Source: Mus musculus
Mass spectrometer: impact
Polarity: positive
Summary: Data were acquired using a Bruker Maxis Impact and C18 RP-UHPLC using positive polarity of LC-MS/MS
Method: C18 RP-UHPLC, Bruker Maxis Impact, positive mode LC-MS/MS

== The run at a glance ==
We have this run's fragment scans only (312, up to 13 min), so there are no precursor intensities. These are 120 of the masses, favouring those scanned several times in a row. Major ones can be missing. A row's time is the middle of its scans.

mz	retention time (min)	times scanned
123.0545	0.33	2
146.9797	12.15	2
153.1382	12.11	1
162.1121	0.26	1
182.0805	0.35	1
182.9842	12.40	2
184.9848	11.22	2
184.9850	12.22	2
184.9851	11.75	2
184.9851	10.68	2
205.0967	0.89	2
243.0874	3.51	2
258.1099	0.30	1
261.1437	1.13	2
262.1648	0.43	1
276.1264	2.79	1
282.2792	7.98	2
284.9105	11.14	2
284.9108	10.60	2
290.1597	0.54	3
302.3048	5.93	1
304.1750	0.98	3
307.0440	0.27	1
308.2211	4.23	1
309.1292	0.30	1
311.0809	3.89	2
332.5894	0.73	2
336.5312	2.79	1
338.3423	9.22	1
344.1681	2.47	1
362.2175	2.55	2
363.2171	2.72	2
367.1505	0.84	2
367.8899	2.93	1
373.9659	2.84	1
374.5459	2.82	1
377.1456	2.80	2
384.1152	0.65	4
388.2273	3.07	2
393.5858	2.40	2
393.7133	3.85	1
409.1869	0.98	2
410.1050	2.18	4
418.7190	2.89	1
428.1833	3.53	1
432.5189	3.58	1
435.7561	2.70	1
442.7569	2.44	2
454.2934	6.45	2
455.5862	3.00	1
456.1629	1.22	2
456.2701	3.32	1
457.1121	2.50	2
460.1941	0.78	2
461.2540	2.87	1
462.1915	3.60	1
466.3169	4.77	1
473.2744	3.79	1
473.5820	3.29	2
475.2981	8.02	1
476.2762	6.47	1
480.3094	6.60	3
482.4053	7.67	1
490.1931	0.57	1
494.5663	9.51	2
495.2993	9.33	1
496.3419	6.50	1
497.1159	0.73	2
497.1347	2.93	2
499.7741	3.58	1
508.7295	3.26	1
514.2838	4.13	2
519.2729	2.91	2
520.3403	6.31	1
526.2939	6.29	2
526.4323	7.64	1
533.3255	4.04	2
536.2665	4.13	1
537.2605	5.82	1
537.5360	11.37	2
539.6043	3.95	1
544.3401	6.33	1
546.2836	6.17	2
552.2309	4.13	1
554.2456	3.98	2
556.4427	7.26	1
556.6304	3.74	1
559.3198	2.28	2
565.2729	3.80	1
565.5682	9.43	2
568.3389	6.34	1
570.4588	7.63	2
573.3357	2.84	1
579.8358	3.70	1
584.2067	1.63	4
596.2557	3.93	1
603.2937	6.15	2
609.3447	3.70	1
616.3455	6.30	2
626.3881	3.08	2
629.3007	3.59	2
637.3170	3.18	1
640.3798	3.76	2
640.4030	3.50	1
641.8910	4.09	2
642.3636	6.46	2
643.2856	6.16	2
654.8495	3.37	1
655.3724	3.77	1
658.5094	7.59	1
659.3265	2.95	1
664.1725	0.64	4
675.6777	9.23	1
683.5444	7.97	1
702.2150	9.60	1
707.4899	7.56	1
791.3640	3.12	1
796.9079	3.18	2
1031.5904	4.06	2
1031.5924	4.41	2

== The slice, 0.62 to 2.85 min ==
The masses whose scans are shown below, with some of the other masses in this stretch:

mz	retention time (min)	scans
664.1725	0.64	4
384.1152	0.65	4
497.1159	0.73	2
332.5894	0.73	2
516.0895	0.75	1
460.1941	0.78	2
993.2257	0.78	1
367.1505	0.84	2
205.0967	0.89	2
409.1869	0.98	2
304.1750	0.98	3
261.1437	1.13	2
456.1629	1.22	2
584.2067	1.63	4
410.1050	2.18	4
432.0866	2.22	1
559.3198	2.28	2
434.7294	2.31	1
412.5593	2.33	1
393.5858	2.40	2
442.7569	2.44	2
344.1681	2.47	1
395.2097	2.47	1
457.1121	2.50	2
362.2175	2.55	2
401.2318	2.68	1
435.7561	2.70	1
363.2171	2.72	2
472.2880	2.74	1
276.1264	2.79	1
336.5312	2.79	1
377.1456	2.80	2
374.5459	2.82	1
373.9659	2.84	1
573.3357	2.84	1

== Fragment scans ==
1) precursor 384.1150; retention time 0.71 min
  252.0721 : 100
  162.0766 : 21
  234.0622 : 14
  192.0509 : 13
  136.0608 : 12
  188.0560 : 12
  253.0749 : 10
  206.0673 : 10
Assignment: S-N6-succinyladenosine, C14H17N5O8, [M+H]+, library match (level 2). SMILES O=C(O)CC(Nc1ncnc2c1ncn2C1OC(CO)C(O)C1O)C(=O)O. Class: Purine nucleosides.

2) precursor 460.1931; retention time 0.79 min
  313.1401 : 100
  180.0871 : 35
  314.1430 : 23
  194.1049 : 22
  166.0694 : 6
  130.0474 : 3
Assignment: 5-methyltetrahydrofolic acid, CN1c2c(nc(N)[nH]c2=O)NCC1CNc1ccc(C(=O)NC(CCC(=O)O)C(=O)O)cc1; C20H25N7O6, [M+H]+. No standard was run. Class: Pteridines and derivatives.
Possible structures for C20H25N7O6 [M+H]+ (probability): 5-methyltetrahydrofolic acid, CN1c2c(nc(N)[nH]c2=O)NCC1CNc1ccc(C(=O)NC(CCC(=O)O)C(=O)O)cc1: 0.93; something else: 0.07

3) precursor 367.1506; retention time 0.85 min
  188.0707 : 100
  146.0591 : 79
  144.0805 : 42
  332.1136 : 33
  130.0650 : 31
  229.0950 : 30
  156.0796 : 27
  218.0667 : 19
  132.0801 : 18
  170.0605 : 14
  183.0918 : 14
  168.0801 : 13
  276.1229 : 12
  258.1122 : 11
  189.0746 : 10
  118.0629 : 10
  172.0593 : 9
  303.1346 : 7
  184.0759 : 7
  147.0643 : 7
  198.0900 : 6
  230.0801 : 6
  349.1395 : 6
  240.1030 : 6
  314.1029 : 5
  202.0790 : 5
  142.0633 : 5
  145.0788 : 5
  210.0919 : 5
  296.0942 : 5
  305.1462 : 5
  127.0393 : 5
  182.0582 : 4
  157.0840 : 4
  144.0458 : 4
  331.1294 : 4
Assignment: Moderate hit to 1-beta-D-Glucopyranosyl-L-tryptophan, NC(Cc1cn(C2OC(CO)C(O)C(O)C2O)c2ccccc12)C(=O)O; C17H22N2O7 as [M+H]+. The formula is firmer than the structure. Class: Nucleosides, nucleotides, and analogues / Nucleoside and nucleotide analogues.

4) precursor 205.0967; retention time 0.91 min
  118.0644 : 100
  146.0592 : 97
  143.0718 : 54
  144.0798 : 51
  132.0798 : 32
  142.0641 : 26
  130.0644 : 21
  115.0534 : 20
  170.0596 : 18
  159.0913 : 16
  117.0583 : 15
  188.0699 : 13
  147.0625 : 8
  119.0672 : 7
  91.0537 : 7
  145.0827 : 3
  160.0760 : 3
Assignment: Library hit: Tryptophan; C11H12N2O2; [M+H]+; NC(Cc1c[nH]c2ccccc12)C(=O)O. Class: Organoheterocyclic compounds > Indoles and derivatives.

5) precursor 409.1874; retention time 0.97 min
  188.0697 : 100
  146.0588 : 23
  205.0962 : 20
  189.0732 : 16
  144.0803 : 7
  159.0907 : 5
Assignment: Composition C22H25N4O4+; not identified further. Class: Indoles and derivatives.

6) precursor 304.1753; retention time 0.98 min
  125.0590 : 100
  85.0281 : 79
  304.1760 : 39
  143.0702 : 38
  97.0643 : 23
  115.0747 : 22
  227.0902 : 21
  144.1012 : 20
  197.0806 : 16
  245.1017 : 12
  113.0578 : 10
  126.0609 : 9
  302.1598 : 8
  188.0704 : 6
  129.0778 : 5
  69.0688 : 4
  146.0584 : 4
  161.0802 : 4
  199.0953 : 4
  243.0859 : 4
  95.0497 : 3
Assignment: Level 3: CAR 7:1;O2 | C14H25NO6 | [M+H]+. The places of the oxygens and of any double bond are not determined.

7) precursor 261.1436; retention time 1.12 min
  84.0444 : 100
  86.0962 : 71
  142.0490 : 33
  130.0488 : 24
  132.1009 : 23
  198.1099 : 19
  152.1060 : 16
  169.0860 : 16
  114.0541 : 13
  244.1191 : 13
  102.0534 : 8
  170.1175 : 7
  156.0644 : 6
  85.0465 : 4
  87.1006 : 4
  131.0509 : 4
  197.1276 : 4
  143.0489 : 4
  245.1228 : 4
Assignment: [M+H]+ of C11H20N2O5: gamma-Glutamylleucine, CC(C)CC(NC(=O)CCC(N)C(=O)O)C(=O)O, or an isomer much like it. Class: Carboxylic acids and derivatives.
Possible structures for C11H20N2O5 [M+H]+ (probability): gamma-Glutamylleucine, CC(C)CC(NC(=O)CCC(N)C(=O)O)C(=O)O: 0.48; gamma-Glu-Ile, CCC(C)C(NC(=O)CCC(N)C(=O)O)C(=O)O: 0.05; CC(C)CC(NC(CCC(N)=O)C(=O)O)C(=O)O: 0.04; Glu-Leu, CC(C)CC(NC(=O)C(N)CCC(=O)O)C(=O)O: 0.03; something else: 0.40

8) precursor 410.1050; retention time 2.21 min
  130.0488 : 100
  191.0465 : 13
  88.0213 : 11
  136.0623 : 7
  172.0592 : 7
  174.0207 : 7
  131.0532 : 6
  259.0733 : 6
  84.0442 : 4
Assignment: Ion C14H24N3O7S2+, likely [M+H]+ of C14H23N3O7S2; structure open. Class: Carboxylic acids and derivatives.
Possible structures for C14H23N3O7S2 [M+H]+ (probability): CSCSCC(NC(=O)CCC(NC(C)=O)C(=O)O)C(=O)NCC(=O)O (in silico): 0.21; CSCSCC(NC(=O)C(CCC(=O)O)NC(C)=O)C(=O)NCC(=O)O: 0.08; something else: 0.71

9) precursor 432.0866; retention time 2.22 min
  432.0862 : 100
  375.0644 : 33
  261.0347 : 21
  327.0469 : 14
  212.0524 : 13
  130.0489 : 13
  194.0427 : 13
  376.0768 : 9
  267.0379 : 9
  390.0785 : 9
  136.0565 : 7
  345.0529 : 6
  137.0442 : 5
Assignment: Comes out with scan 8, and together they fit one molecule, C14H23N3O7S2, as [M+H]+ there and [M+Na]+ here. The ion is then C14H23N3NaO7S2+.
Possible structures for C14H23N3O7S2 [M+Na]+ (probability): CCSSCC(NC(=O)CCC(NC(C)=O)C(=O)O)C(=O)NCC(=O)O (in silico): 0.20; something else: 0.80

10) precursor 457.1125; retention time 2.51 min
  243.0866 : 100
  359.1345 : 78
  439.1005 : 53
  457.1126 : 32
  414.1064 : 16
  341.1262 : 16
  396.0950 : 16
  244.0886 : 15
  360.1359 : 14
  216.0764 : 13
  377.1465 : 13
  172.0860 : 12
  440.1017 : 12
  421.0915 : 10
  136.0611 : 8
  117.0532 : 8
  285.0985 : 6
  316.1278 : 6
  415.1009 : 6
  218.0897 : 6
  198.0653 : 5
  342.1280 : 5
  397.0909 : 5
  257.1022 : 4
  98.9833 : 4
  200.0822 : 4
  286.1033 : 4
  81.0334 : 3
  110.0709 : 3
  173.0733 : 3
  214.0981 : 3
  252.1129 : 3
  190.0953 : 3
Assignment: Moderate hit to flavin mononucleotide, Cc1cc2nc3c(=O)[nH]c(=O)nc-3n(CC(O)C(O)C(O)COP(=O)(O)O)c2cc1C; C17H21N4O9P as [M+H]+. The formula is firmer than the structure. Belongs to Nucleosides, nucleotides, and analogues / Flavin nucleotides.

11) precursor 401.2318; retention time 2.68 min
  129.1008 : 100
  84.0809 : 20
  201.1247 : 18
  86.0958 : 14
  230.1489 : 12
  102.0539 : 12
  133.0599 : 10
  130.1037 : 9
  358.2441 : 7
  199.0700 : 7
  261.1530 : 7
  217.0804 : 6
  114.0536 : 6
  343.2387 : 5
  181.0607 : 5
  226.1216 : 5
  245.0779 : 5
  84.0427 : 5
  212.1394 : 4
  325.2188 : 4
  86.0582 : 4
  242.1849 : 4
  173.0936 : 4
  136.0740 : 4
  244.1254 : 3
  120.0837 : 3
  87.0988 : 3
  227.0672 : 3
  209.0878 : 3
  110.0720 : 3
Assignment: Low-mass fragments fit 102.0539 C4H8NO2+, 86.0958 C5H12N+, 84.0809 C5H10N+. Possible markers: 84.0809 (lysine or pipecolate immonium). No confident formula. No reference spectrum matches.

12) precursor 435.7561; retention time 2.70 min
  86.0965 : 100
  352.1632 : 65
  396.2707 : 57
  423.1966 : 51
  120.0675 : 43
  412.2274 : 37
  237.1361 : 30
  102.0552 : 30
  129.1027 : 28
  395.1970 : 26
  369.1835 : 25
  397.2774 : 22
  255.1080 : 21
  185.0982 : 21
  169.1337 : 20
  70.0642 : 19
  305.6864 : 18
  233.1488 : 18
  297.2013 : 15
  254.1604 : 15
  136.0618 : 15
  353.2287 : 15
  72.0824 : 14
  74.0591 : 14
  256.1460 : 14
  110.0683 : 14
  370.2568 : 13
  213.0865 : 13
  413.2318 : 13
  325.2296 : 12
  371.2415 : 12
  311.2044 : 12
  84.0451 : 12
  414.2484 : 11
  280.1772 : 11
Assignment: Low-mass fragments fit 169.1337 C9H17N2O+, 102.0552 C4H8NO2+, 86.0965 C5H12N+, 74.0591 C3H8NO+, 70.0642 C4H8N+. Possible markers: 86.0965 (leucine or isoleucine immonium), 70.0642 (proline immonium). No confident formula. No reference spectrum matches.

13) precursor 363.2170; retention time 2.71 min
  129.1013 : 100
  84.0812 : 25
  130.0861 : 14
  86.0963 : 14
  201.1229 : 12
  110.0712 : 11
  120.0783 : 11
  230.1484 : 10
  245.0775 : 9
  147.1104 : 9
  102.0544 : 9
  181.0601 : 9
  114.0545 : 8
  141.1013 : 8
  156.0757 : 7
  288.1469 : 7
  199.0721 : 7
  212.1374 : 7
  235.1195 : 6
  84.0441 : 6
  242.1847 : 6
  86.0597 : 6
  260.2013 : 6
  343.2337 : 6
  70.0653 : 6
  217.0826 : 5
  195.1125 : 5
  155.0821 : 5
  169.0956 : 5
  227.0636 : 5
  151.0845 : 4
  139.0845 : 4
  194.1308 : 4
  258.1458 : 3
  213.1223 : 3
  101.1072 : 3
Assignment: Low-mass fragments fit 130.0861 C6H12NO2+, 114.0545 C5H8NO2+, 102.0544 C4H8NO2+, 86.0963 C5H12N+, 84.0812 C5H10N+. Possible markers: 84.0812 (lysine or pipecolate immonium). No confident formula. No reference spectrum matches.

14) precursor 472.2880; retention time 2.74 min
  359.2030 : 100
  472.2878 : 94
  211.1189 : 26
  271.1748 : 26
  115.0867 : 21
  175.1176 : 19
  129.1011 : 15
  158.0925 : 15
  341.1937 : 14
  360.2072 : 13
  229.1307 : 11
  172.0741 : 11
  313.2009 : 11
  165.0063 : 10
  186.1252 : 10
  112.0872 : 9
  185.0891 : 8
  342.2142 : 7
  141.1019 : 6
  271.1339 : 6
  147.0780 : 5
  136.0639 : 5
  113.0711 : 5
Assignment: Low-mass fragments fit 141.1019 C7H13N2O+, 115.0867 C5H11N2O+, 113.0711 C5H9N2O+. No confident formula. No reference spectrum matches.

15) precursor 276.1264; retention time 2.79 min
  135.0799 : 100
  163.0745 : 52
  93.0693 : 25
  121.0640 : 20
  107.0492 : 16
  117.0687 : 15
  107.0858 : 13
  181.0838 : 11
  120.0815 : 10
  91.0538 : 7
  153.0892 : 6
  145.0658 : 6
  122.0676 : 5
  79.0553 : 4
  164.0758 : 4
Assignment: Tentative composition C12H22NO4S+.

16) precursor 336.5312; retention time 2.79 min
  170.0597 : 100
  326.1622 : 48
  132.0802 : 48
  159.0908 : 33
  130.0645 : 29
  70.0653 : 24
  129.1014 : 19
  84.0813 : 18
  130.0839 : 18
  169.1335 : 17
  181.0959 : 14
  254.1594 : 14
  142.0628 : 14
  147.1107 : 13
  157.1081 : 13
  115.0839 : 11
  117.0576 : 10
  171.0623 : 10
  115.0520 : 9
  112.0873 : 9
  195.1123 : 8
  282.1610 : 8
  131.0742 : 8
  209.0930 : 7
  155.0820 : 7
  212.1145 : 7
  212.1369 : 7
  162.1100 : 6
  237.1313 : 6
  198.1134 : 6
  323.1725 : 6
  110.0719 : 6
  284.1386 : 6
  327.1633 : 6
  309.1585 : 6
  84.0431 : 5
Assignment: Low-mass fragments fit 132.0802 C9H10N+, 130.0645 C9H8N+, 70.0653 C4H8N+. Possible markers: 130.0645 (indole methylene), 70.0653 (proline immonium). No confident formula. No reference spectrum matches.

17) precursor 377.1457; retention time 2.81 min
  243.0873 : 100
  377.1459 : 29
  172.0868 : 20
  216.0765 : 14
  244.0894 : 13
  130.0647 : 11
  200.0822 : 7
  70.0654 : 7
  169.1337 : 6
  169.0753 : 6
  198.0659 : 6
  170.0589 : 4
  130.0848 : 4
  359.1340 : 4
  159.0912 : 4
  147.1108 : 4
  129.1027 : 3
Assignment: Riboflavin, Cc1cc2nc3c(=O)[nH]c(=O)nc-3n(CC(O)C(O)C(O)CO)c2cc1C; C17H20N4O6, [M+H]+. No standard was run. Class: Pteridines and derivatives.
Possible structures for C17H20N4O6 [M+H]+ (probability): Riboflavin, Cc1cc2nc3c(=O)[nH]c(=O)nc-3n(CC(O)C(O)C(O)CO)c2cc1C: 0.90; something else: 0.10

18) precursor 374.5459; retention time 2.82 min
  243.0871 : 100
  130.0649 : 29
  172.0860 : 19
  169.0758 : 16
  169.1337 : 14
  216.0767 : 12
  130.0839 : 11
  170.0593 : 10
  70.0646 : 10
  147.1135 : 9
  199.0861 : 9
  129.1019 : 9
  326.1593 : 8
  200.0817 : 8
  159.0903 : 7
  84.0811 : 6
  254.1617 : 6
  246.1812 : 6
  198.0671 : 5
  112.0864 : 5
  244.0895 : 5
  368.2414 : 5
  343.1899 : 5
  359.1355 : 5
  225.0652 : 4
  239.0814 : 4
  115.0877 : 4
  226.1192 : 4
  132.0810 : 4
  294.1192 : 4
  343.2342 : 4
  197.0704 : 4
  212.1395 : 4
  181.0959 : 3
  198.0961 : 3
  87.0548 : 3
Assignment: Low-mass fragments fit 172.0860 C10H10N3+, 159.0903 C10H11N2+, 130.0649 C9H8N+, 129.1019 C6H13N2O+, 70.0646 C4H8N+. Possible markers: 130.0649 (indole methylene). No confident formula. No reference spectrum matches.

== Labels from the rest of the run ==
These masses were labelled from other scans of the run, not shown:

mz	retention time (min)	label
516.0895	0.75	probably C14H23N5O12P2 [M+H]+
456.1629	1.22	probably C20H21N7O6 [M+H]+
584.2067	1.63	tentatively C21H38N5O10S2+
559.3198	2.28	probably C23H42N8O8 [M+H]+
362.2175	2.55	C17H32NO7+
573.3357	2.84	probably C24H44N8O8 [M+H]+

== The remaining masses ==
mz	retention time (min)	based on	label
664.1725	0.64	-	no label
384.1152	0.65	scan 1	putatively S-N6-succinyladenosine, C14H17N5O8 [M+H]+
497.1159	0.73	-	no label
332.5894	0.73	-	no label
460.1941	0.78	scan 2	5-methyltetrahydrofolic acid, C20H25N7O6 [M+H]+
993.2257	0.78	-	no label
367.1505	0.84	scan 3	tentatively 1-beta-D-Glucopyranosyl-L-tryptophan or an isomer, C17H22N2O7 [M+H]+
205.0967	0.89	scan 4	putatively Tryptophan, C11H12N2O2 [M+H]+
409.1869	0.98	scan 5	C22H25N4O4+
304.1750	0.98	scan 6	CAR 7:1;O2, C14H25NO6 [M+H]+
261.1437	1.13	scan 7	gamma-Glutamylleucine or an isomer, C11H20N2O5 [M+H]+
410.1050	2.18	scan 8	probably C14H23N3O7S2 [M+H]+
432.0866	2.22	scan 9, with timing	probably [M+Na]+ of the molecule that gives 410.1050 (C14H23N3O7S2)
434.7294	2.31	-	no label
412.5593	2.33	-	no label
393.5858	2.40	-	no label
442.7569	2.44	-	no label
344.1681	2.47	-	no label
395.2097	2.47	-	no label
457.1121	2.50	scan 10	tentatively flavin mononucleotide or an isomer, C17H21N4O9P [M+H]+
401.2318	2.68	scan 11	no label
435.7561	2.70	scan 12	no label
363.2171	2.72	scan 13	no label
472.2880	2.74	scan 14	no label
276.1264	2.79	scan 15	tentatively C12H22NO4S+
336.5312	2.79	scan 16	no label
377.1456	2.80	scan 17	Riboflavin, C17H20N4O6 [M+H]+
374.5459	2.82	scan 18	no label
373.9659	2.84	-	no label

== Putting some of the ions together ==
- At 2.18 min, 2 masses probably come from one molecule, C14H23N3O7S2: 410.1050 [M+H]+ and 432.0866 [M+Na]+.